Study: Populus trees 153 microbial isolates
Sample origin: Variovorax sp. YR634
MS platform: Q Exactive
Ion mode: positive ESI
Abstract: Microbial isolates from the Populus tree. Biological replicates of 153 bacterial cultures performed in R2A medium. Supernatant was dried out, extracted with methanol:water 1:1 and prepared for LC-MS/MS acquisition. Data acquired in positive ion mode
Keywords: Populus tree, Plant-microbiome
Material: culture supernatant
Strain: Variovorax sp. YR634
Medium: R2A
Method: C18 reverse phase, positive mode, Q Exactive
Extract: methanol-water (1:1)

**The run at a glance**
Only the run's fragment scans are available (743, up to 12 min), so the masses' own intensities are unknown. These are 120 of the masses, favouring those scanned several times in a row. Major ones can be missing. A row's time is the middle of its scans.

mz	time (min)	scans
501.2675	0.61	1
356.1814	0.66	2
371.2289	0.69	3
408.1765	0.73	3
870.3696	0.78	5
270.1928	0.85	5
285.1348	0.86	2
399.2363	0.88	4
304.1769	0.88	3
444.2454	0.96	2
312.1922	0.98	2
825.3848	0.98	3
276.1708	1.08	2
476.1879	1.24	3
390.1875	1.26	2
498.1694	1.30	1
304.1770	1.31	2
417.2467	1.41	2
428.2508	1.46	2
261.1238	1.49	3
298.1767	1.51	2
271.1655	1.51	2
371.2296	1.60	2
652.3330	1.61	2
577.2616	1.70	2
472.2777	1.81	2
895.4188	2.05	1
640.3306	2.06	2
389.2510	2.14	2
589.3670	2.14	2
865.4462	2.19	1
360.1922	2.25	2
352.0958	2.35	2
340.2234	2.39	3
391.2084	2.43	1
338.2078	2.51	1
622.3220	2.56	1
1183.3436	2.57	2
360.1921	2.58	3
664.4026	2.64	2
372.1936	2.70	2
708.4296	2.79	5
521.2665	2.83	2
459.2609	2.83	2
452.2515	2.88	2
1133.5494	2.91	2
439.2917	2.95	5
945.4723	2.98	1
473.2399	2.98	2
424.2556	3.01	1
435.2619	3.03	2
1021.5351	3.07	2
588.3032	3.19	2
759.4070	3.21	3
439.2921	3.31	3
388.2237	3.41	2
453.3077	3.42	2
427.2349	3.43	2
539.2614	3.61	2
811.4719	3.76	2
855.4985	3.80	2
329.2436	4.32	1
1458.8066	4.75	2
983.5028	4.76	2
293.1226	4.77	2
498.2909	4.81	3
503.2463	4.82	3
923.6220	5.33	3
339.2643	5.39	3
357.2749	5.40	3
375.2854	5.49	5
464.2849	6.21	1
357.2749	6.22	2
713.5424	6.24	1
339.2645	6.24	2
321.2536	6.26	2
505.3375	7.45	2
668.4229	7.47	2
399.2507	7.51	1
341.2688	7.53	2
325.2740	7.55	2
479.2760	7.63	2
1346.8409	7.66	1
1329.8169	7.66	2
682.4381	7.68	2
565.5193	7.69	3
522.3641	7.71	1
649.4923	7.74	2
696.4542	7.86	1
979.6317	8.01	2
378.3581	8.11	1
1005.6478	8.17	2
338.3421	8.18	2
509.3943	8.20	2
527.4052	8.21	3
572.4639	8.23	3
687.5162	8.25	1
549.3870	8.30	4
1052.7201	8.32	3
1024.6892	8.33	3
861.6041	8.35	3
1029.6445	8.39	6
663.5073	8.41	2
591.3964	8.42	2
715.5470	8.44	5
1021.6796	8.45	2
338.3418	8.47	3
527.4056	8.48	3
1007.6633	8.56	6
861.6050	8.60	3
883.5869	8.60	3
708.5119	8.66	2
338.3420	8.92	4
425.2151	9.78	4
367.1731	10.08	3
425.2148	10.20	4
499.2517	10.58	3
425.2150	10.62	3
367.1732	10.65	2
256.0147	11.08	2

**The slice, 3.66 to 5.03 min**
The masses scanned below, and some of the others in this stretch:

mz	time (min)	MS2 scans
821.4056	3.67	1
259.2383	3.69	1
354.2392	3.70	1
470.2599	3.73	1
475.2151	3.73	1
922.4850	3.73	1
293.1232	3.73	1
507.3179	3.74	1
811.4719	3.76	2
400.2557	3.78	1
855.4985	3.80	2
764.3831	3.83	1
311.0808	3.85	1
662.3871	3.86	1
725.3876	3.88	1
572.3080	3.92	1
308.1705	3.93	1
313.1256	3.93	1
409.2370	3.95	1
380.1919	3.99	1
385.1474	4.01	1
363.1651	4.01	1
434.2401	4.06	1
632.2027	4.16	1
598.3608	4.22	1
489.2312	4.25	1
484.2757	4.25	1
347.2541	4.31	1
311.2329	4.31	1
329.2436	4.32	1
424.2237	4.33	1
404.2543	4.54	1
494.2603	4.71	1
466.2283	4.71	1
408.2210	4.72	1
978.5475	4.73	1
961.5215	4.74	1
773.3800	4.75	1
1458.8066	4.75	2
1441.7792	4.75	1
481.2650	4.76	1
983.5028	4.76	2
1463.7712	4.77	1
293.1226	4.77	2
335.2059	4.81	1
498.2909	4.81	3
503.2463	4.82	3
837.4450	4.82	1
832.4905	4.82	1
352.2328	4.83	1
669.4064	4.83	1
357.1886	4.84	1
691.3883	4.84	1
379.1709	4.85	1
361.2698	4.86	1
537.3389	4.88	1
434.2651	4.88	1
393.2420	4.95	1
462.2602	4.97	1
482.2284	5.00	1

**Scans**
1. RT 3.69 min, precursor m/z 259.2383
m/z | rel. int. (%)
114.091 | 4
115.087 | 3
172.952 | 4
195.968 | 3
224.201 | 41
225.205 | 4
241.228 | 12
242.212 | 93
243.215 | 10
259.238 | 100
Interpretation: Likely formula C14H30N2O2 ([M+H]+, ion C14H31N2O2+). (p = 1.00). Likely class: Fatty Acyls.
Peak formulas, by exact mass:
259.238: C14H31N2O2+ (precursor)
242.212: C14H28NO2+
241.228: C14H29N2O+
224.201: C14H26NO+
114.091: C6H12NO+
Possible structures for C14H30N2O2 [M+H]+ (probability):
3-hydroxydecanoyl putrescine, CCCCCCCC(O)CC(=O)NCCCCN (in silico): 12%
something else: 88%

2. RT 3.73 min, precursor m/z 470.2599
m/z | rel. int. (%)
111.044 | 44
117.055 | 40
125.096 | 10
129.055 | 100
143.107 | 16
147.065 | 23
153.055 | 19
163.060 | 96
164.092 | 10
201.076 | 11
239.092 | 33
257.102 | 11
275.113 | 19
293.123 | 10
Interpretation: Likely formula C20H36O11 ([M+NH4]+, ion C20H40NO11+). (p = 1.00).
Peak formulas, by exact mass:
293.123: C12H21O8+
257.102: C12H17O6+
239.092: C12H15O5+
201.076: C9H13O5+
164.092: C6H14NO4+
163.060: C6H11O5+
153.055: C8H9O3+
147.065: C6H11O4+
143.107: C8H15O2+
129.055: C6H9O3+
125.096: C8H13O+
117.055: C5H9O3+
111.044: C6H7O2+

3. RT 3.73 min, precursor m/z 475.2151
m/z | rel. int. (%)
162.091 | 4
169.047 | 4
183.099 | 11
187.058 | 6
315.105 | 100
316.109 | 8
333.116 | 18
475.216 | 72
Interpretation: Appears at about the same time as scan 2, and the two masses fit one molecule, C20H36O11, as [M+NH4]+ there and [M+Na]+ here. That would make the ion C20H36NaO11+.
Peak formulas, by exact mass:
475.216: C20H36NaO11+ (precursor)
333.116: C12H22NaO9+
315.105: C12H20NaO8+
187.058: C6H12NaO5+
183.099: C8H16NaO3+
169.047: C6H10NaO4+

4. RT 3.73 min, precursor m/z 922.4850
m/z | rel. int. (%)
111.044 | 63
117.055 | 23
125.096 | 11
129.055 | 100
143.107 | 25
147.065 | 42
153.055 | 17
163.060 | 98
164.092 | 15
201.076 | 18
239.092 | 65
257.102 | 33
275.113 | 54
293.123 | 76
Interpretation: Appears at about the same time as scan 2, and together they fit one molecule, C20H36O11, as [M+NH4]+ there and [2M+NH4]+ here. So this ion is probably C40H76NO22+.
Peak formulas, by exact mass:
293.123: C12H21O8+
275.113: C12H19O7+
257.102: C12H17O6+
239.092: C12H15O5+
201.076: C9H13O5+
164.092: C6H14NO4+
163.060: C6H11O5+
153.055: C8H9O3+
147.065: C6H11O4+
143.107: C8H15O2+
129.055: C6H9O3+
125.096: C8H13O+
117.055: C5H9O3+
111.044: C6H7O2+
Possible structures for C40H72O22 [M+NH4]+ (probability):
CCCCCCCCCCCCCCCC(=O)OCC1OC(OCC2OC(OC3C(CO)OC(O)C(O)C3O)C(O)C(O)C2O)C(O)C(O)C1OC1OC(CO)C(O)C(O)C1O: 5%
CCCCC(CCCCCCCCC(O)CC(=O)O)OC1OC(COC2OC(C)C(O)C(O)C2O)C(O)C(O)C1OC1OC(CO)C(O)C(O)C1OC1OC(C)C(O)C(O)C1O: 5%
CCCCCCCCCC(CCCC(O)CC(=O)O)OC1OC(COC2OC(C)C(O)C(O)C2O)C(O)C(O)C1OC1OC(CO)C(O)C(O)C1OC1OC(C)C(O)C(O)C1O: 4%
something else: 86%

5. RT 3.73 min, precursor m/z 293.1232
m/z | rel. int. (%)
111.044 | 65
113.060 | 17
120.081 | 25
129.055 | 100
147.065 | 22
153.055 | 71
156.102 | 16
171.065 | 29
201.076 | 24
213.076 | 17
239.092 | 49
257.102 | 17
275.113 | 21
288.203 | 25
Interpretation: Precursor loses H2O to 275.113, 3 H2O to 239.092, C6H10O4 to 147.065, C6H12O6 to 113.060. Small ions: 156.102 C8H14NO2+, 129.055 C6H9O3+, 120.081 C8H10N+, 113.060 C6H9O2+, 111.044 C6H7O2+.

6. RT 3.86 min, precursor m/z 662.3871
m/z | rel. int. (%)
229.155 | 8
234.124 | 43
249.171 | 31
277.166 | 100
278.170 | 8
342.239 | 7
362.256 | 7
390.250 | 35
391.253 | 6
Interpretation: Not annotated.

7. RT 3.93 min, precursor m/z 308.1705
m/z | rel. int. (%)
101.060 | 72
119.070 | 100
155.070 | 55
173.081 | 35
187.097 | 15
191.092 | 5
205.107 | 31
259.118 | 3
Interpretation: Likely formula C13H22O7 ([M+NH4]+, ion C13H26NO7+). (p = 0.98). Likely class: Carboxylic acids and derivatives.
Peak formulas, by exact mass:
205.107: C9H17O5+
191.092: C8H15O5+
187.097: C9H15O4+
173.081: C8H13O4+
155.070: C8H11O3+
119.070: C5H11O3+
101.060: C5H9O2+
Possible structures for C13H22O7 [M+NH4]+ (probability):
COC(=O)CC(C)OC(=O)CC(C)OC(=O)CC(C)O: 51%
something else: 49%

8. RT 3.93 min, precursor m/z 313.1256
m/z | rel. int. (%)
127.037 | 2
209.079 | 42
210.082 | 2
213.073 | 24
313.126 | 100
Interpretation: Elutes with scan 7, and the two masses fit one molecule, C13H22O7, as [M+NH4]+ there and [M+Na]+ here. Tentatively COC(=O)CC(C)OC(=O)CC(C)OC(=O)CC(C)O (C13H22O7, [M+Na]+). (p = 0.61).
Peak formulas, by exact mass:
313.126: C13H22NaO7+ (precursor)
213.073: C8H14NaO5+
209.079: C9H14NaO4+
127.037: C4H8NaO3+
Possible structures for C13H22O7 [M+Na]+ (probability):
COC(=O)CC(C)OC(=O)CC(C)OC(=O)CC(C)O: 61%
something else: 39%

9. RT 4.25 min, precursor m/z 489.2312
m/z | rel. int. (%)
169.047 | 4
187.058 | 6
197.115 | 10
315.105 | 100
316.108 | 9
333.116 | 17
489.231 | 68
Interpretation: Ion formula probably C21H38NaO11+. (p = 0.81).
Peak formulas, by exact mass:
489.231: C21H38NaO11+ (precursor)
333.116: C12H22NaO9+
315.105: C12H20NaO8+
197.115: C9H18NaO3+
187.058: C6H12NaO5+
169.047: C6H10NaO4+

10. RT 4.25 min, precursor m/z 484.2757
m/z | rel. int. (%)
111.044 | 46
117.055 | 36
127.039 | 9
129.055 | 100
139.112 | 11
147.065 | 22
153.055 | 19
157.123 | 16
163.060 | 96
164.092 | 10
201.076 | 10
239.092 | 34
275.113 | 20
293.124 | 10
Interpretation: Likely formula C21H38O11 ([M+NH4]+, ion C21H42NO11+). (p = 1.00).
Peak formulas, by exact mass:
293.124: C12H21O8+
239.092: C12H15O5+
201.076: C9H13O5+
164.092: C6H14NO4+
163.060: C6H11O5+
157.123: C9H17O2+
153.055: C8H9O3+
147.065: C6H11O4+
139.112: C9H15O+
129.055: C6H9O3+
127.039: C6H7O3+
117.055: C5H9O3+
111.044: C6H7O2+

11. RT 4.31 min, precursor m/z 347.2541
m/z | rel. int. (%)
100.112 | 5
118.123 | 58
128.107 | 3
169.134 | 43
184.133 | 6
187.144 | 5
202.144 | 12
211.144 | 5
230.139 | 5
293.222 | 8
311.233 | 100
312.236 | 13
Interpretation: Likely formula C17H34N2O5 ([M+H]+, ion C17H35N2O5+). (p = 0.99). Likely class: Carboxylic acids and derivatives.
Peak formulas, by exact mass:
311.233: C17H31N2O3+
293.222: C17H29N2O2+
230.139: C11H20NO4+
202.144: C10H20NO3+
187.144: C9H19N2O2+
184.133: C10H18NO2+
169.134: C9H17N2O+
118.123: C6H16NO+
100.112: C6H14N+

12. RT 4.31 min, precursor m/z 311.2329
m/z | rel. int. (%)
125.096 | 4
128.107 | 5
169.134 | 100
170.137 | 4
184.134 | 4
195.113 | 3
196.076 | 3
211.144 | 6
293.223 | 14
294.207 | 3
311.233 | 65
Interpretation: Comes out with scan 11, and together they fit one molecule, C17H34N2O5, as [M+H]+ there and [M+H-2H2O]+ here. So this ion is probably C17H31N2O3+.
Peak formulas, by exact mass:
311.233: C17H31N2O3+ (precursor)
293.223: C17H29N2O2+
211.144: C11H19N2O2+
169.134: C9H17N2O+
128.107: C7H14NO+

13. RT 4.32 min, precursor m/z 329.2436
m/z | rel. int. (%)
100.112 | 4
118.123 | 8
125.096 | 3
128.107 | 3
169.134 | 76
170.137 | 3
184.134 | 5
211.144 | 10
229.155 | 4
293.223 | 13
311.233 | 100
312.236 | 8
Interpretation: Likely formula C17H32N2O4 ([M+H]+, ion C17H33N2O4+). (p = 0.89).
Peak formulas, by exact mass:
311.233: C17H31N2O3+
293.223: C17H29N2O2+
229.155: C11H21N2O3+
211.144: C11H19N2O2+
184.134: C10H18NO2+
169.134: C9H17N2O+
118.123: C6H16NO+

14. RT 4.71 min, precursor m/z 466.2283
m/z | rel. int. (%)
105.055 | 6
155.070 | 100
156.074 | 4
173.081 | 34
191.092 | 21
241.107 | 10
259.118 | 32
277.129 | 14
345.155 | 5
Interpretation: Likely formula C20H32O11 ([M+NH4]+, ion C20H36NO11+). (p = 0.99). Likely class: Carboxylic acids and derivatives.
Peak formulas, by exact mass:
345.155: C16H25O8+
277.129: C12H21O7+
259.118: C12H19O6+
241.107: C12H17O5+
191.092: C8H15O5+
173.081: C8H13O4+
155.070: C8H11O3+
105.055: C4H9O3+
Possible structures for C20H32O11 [M+NH4]+ (probability):
CC(O)CC(=O)OC(C)CC(=O)OC(C)CC(=O)OC(C)CC(=O)OC(C)CC(=O)O: 38%
something else: 62%

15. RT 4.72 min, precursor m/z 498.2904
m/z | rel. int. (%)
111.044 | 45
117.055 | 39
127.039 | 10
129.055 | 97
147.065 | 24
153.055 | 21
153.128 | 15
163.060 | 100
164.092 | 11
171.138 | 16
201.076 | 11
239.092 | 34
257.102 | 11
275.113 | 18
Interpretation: [M+NH4]+ of C22H40O11; a weak lead is CCCCCCCC(CC(=O)O)OC1OC(C)C(O)C(O)C1OC1OC(C)C(O)C(O)C1O or something close to it. (p = 0.51).
Peak formulas, by exact mass:
257.102: C12H17O6+
239.092: C12H15O5+
201.076: C9H13O5+
171.138: C10H19O2+
164.092: C6H14NO4+
163.060: C6H11O5+
153.128: C10H17O+
153.055: C8H9O3+
147.065: C6H11O4+
129.055: C6H9O3+
127.039: C6H7O3+
117.055: C5H9O3+
111.044: C6H7O2+
Possible structures for C22H40O11 [M+NH4]+ (probability):
CCCCCCCC(CC(=O)O)OC1OC(C)C(O)C(O)C1OC1OC(C)C(O)C(O)C1O: 27%
something else: 73%

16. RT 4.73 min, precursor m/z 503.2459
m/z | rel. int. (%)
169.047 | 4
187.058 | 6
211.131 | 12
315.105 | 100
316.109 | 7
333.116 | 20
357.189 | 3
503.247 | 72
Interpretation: Appears at about the same time as scan 15, and the two masses fit one molecule, C22H40O11, as [M+NH4]+ there and [M+Na]+ here. The ion is then C22H40NaO11+.
Peak formulas, by exact mass:
503.247: C22H40NaO11+ (precursor)
333.116: C12H22NaO9+
315.105: C12H20NaO8+
211.131: C10H20NaO3+
187.058: C6H12NaO5+
169.047: C6H10NaO4+
Possible structures for C22H40O11 [M+Na]+ (probability):
CCCCCCCC(CC(=O)O)OC1OC(C)C(O)C(OC2OC(C)C(O)C(O)C2O)C1O: 13%
CCCCCCCC(CC(=O)O)OC1OC(C)C(O)C(O)C1OC1OC(C)C(O)C(O)C1O: 12%
something else: 75%

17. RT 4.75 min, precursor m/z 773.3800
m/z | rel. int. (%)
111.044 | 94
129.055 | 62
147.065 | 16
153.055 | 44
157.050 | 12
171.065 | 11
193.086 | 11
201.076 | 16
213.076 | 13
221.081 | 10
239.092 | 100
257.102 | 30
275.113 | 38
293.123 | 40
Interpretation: Ion formula C34H61O19+; adduct and structure open. (p = 0.99).
Peak formulas, by exact mass:
293.123: C12H21O8+
275.113: C12H19O7+
257.102: C12H17O6+
239.092: C12H15O5+
221.081: C12H13O4+
213.076: C10H13O5+
201.076: C9H13O5+
193.086: C11H13O3+
171.065: C8H11O4+
157.050: C7H9O4+
153.055: C8H9O3+
147.065: C6H11O4+
129.055: C6H9O3+
111.044: C6H7O2+

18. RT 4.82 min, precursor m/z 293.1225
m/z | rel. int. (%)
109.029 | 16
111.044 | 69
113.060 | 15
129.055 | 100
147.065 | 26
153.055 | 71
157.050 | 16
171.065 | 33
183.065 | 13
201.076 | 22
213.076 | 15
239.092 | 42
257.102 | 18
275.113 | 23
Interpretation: Ion formula C12H21O8+; adduct and structure open. (p = 0.97).
Peak formulas, by exact mass:
275.113: C12H19O7+
257.102: C12H17O6+
239.092: C12H15O5+
213.076: C10H13O5+
201.076: C9H13O5+
183.065: C9H11O4+
171.065: C8H11O4+
157.050: C7H9O4+
153.055: C8H9O3+
147.065: C6H11O4+
129.055: C6H9O3+
113.060: C6H9O2+
111.044: C6H7O2+
109.029: C6H5O2+

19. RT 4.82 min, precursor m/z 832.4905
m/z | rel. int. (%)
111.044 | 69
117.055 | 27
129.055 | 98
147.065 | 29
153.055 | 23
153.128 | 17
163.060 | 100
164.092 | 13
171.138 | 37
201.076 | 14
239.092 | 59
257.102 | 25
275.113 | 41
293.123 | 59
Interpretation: Likely formula C38H70O18 ([M+NH4]+, ion C38H74NO18+). (p = 0.79).
Peak formulas, by exact mass:
293.123: C12H21O8+
275.113: C12H19O7+
257.102: C12H17O6+
239.092: C12H15O5+
201.076: C9H13O5+
171.138: C10H19O2+
164.092: C6H14NO4+
163.060: C6H11O5+
153.128: C10H17O+
153.055: C8H9O3+
147.065: C6H11O4+
129.055: C6H9O3+
117.055: C5H9O3+
111.044: C6H7O2+

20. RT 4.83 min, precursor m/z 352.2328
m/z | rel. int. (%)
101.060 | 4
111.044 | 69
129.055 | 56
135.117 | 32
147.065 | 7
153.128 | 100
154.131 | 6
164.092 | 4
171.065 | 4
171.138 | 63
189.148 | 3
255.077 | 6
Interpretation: Likely formula C16H30O7 ([M+NH4]+, ion C16H34NO7+). (p = 1.00). Likely class: Fatty Acyls.
Peak formulas, by exact mass:
171.138: C10H19O2+
171.065: C8H11O4+
164.092: C6H14NO4+
153.128: C10H17O+
147.065: C6H11O4+
135.117: C10H15+
129.055: C6H9O3+
111.044: C6H7O2+
101.060: C5H9O2+
Possible structures for C16H30O7 [M+NH4]+ (probability):
3-O-rhamnopyranosyl-3-hydroxydecanoic acid, CCCCCCCC(CC(=O)O)OC1OC(C)C(O)C(O)C1O: 12%
something else: 88%

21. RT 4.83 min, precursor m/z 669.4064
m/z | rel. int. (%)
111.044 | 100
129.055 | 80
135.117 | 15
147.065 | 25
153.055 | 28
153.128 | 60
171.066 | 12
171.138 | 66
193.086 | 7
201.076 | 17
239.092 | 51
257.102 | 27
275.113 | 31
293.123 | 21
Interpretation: Comes out with scan 20, and the two masses fit one molecule, C16H30O7, as [M+NH4]+ there and [2M+H]+ here. The ion is then C32H61O14+.
Peak formulas, by exact mass:
293.123: C12H21O8+
275.113: C12H19O7+
257.102: C12H17O6+
239.092: C12H15O5+
201.076: C9H13O5+
193.086: C11H13O3+
171.138: C10H19O2+
171.066: C8H11O4+
153.128: C10H17O+
153.055: C8H9O3+
147.065: C6H11O4+
135.117: C10H15+
129.055: C6H9O3+
111.044: C6H7O2+

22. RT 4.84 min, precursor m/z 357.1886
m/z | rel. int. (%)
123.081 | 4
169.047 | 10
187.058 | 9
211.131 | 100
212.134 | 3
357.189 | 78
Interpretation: Elutes with scan 20, and the two masses fit one molecule, C16H30O7, as [M+NH4]+ there and [M+Na]+ here. So this ion is probably C16H30NaO7+.
Peak formulas, by exact mass:
357.189: C16H30NaO7+ (precursor)
211.131: C10H20NaO3+
187.058: C6H12NaO5+
169.047: C6H10NaO4+

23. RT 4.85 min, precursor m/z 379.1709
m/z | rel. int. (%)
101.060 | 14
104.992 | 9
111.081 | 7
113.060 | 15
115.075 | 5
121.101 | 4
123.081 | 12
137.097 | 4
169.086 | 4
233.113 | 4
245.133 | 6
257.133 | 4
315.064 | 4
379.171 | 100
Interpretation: Appears at about the same time as scan 20, and together they fit one molecule, C16H30O7, as [M+NH4]+ there and [M+2Na-H]+ here. Going by this scan only: Precursor loses C6H10O4 to 233.113. Small ions: 137.097 C9H13O+, 123.081 C8H11O+, 121.101 C9H13+, 115.075 C6H11O2+, 113.060 C6H9O2+, 111.081 C7H11O+, 101.060 C5H9O2+.

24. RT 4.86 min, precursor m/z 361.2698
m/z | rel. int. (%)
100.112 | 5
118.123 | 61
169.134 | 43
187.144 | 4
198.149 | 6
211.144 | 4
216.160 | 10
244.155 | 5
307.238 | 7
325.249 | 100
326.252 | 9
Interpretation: Likely formula C18H36N2O5 ([M+H]+, ion C18H37N2O5+). (p = 0.95).
Peak formulas, by exact mass:
325.249: C18H33N2O3+
307.238: C18H31N2O2+
244.155: C12H22NO4+
216.160: C11H22NO3+
198.149: C11H20NO2+
187.144: C9H19N2O2+
169.134: C9H17N2O+
118.123: C6H16NO+
100.112: C6H14N+

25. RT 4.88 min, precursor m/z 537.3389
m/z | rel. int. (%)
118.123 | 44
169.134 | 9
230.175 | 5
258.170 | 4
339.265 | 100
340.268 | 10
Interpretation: Small ions: 169.134 C9H17N2O+, 118.123 C6H16NO+.

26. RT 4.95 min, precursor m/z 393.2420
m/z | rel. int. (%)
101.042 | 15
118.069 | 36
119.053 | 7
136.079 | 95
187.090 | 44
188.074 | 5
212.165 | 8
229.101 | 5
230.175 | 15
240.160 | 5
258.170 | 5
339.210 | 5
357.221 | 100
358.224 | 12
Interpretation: Ranked ion formulas (unconfirmed): C18H37N2O5S+, score 0.12. Precursor loses 2 H2O to 357.221.

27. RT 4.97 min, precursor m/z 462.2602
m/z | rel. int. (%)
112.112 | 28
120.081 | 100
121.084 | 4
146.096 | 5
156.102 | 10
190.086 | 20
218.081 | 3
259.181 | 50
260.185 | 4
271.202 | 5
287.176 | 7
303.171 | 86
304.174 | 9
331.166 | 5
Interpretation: Likely formula C24H35N3O6 ([M+H]+, ion C24H36N3O6+). (p = 0.87). Likely class: Carboxylic acids and derivatives.
Peak formulas, by exact mass:
331.166: C18H23N2O4+
303.171: C17H23N2O3+
287.176: C17H23N2O2+
271.202: C14H27N2O3+
259.181: C16H23N2O+
190.086: C11H12NO2+
156.102: C8H14NO2+
146.096: C10H12N+
120.081: C8H10N+
112.112: C7H14N+

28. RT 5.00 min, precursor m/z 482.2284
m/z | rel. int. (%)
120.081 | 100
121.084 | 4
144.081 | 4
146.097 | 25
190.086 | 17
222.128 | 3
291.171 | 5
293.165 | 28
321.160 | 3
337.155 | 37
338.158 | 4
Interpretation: Likely formula C26H31N3O6 ([M+H]+, ion C26H32N3O6+). (p = 0.87).
Peak formulas, by exact mass:
337.155: C20H21N2O3+
293.165: C19H21N2O+
291.171: C16H23N2O3+
190.086: C11H12NO2+
146.097: C10H12N+
144.081: C10H10N+
120.081: C8H10N+

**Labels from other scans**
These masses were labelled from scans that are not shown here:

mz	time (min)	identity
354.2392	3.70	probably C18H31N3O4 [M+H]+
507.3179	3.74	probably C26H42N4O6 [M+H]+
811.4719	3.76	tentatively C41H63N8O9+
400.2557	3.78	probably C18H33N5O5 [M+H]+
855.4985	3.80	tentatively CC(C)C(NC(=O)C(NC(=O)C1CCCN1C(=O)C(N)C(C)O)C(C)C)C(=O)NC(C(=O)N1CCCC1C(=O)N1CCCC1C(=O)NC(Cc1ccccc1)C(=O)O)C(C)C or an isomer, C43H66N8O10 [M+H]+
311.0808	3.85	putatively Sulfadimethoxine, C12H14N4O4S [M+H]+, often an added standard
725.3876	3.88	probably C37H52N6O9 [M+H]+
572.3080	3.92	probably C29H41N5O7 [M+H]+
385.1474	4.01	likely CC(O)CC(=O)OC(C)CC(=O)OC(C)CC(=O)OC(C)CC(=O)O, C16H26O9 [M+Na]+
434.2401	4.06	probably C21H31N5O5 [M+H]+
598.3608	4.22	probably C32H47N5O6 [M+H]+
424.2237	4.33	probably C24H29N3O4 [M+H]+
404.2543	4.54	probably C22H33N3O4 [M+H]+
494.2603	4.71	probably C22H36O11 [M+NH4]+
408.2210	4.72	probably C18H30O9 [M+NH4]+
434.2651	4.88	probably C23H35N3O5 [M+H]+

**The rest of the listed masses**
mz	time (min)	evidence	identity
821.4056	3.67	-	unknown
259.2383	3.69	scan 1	probably C14H30N2O2 [M+H]+
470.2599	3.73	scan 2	probably C20H36O11 [M+NH4]+
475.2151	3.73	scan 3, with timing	probably [M+Na]+ of the molecule that gives 470.2599 (C20H36O11)
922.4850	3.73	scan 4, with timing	probably [2M+NH4]+ of the molecule that gives 470.2599 (C20H36O11)
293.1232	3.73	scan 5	unknown
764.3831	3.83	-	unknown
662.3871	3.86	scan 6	unknown
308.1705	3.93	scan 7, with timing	probably [M+NH4]+ of the molecule that gives 313.1256 (tentatively COC(=O)CC(C)OC(=O)CC(C)OC(=O)CC(C)O)
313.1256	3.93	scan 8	tentatively COC(=O)CC(C)OC(=O)CC(C)OC(=O)CC(C)O, C13H22O7 [M+Na]+
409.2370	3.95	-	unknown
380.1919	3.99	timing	probably [M+NH4]+ of the molecule that gives 385.1474 (C16H26O9)
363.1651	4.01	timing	probably [M+H]+ of the molecule that gives 385.1474 (C16H26O9)
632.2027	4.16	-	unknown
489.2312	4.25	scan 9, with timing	probably [M+Na]+ of the molecule that gives 484.2757 (C21H38O11)
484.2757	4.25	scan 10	probably C21H38O11 [M+NH4]+
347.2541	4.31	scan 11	probably C17H34N2O5 [M+H]+
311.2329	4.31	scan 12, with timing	probably [M+H-2H2O]+ of the molecule that gives 347.2541 (C17H34N2O5)
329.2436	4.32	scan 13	probably C17H32N2O4 [M+H]+
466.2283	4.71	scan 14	probably C20H32O11 [M+NH4]+
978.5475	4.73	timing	probably [2M+NH4]+ of the molecule that gives 498.2909 (C22H40O11)
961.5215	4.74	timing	probably [2M+H]+ of the molecule that gives 498.2909 (C22H40O11)
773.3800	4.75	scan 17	C34H61O19+
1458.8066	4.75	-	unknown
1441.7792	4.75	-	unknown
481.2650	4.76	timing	probably [M+H]+ of the molecule that gives 498.2909 (C22H40O11)
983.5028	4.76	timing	probably [2M+Na]+ of the molecule that gives 498.2909 (C22H40O11)
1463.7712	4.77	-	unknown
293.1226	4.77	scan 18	C12H21O8+
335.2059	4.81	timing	probably [M+H]+ of the molecule that gives 352.2328 (C16H30O7)
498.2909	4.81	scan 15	tentatively CCCCCCCC(CC(=O)O)OC1OC(C)C(O)C(O)C1OC1OC(C)C(O)C(O)C1O or an isomer, C22H40O11 [M+NH4]+
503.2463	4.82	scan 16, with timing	probably [M+Na]+ of the molecule that gives 498.2909 (C22H40O11)
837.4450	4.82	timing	probably [M+Na]+ of the molecule that gives 832.4905 (C38H70O18)
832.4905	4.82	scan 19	probably C38H70O18 [M+NH4]+
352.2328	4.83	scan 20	probably C16H30O7 [M+NH4]+
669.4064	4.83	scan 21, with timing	probably [2M+H]+ of the molecule that gives 352.2328 (C16H30O7)
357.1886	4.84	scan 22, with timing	probably [M+Na]+ of the molecule that gives 352.2328 (C16H30O7)
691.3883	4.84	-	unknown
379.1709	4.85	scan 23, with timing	probably [M+2Na-H]+ of the molecule that gives 352.2328 (C16H30O7)
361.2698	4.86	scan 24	probably C18H36N2O5 [M+H]+
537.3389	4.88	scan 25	unknown
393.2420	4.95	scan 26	unknown
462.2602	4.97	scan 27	probably C24H35N3O6 [M+H]+
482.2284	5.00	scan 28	probably C26H31N3O6 [M+H]+

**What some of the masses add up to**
- At 3.73 min, 3 masses probably come from one molecule, C20H36O11: 470.2599 [M+NH4]+, 475.2151 [M+Na]+ and 922.4850 [2M+NH4]+.
- At 3.93 min, 2 masses probably come from one molecule, tentatively COC(=O)CC(C)OC(=O)CC(C)OC(=O)CC(C)O (C13H22O7): 313.1256 [M+Na]+ and 308.1705 [M+NH4]+.
- At 4.01 min, 3 masses probably come from one molecule, likely CC(O)CC(=O)OC(C)CC(=O)OC(C)CC(=O)OC(C)CC(=O)O (C16H26O9): 385.1474 [M+Na]+, 363.1651 [M+H]+ and 380.1919 [M+NH4]+.
- At 4.25 min, 2 masses probably come from one molecule, C21H38O11: 484.2757 [M+NH4]+ and 489.2312 [M+Na]+.
- At 4.31 min, 2 masses probably come from one molecule, C17H34N2O5: 347.2541 [M+H]+ and 311.2329 [M+H-2H2O]+.
- At 4.81 min, 6 masses probably come from one molecule, tentatively CCCCCCCC(CC(=O)O)OC1OC(C)C(O)C(O)C1OC1OC(C)C(O)C(O)C1O or an isomer (C22H40O11): 498.2909 [M+NH4]+, 481.2650 [M+H]+, 503.2463 [M+Na]+, 961.5215 [2M+H]+, 983.5028 [2M+Na]+ and 978.5475 [2M+NH4]+.
- At 4.82 min, 2 masses probably come from one molecule, C38H70O18: 832.4905 [M+NH4]+ and 837.4450 [M+Na]+.
- At 4.83 min, 5 masses probably come from one molecule, C16H30O7: 352.2328 [M+NH4]+, 335.2059 [M+H]+, 357.1886 [M+Na]+, 379.1709 [M+2Na-H]+ and 669.4064 [2M+H]+.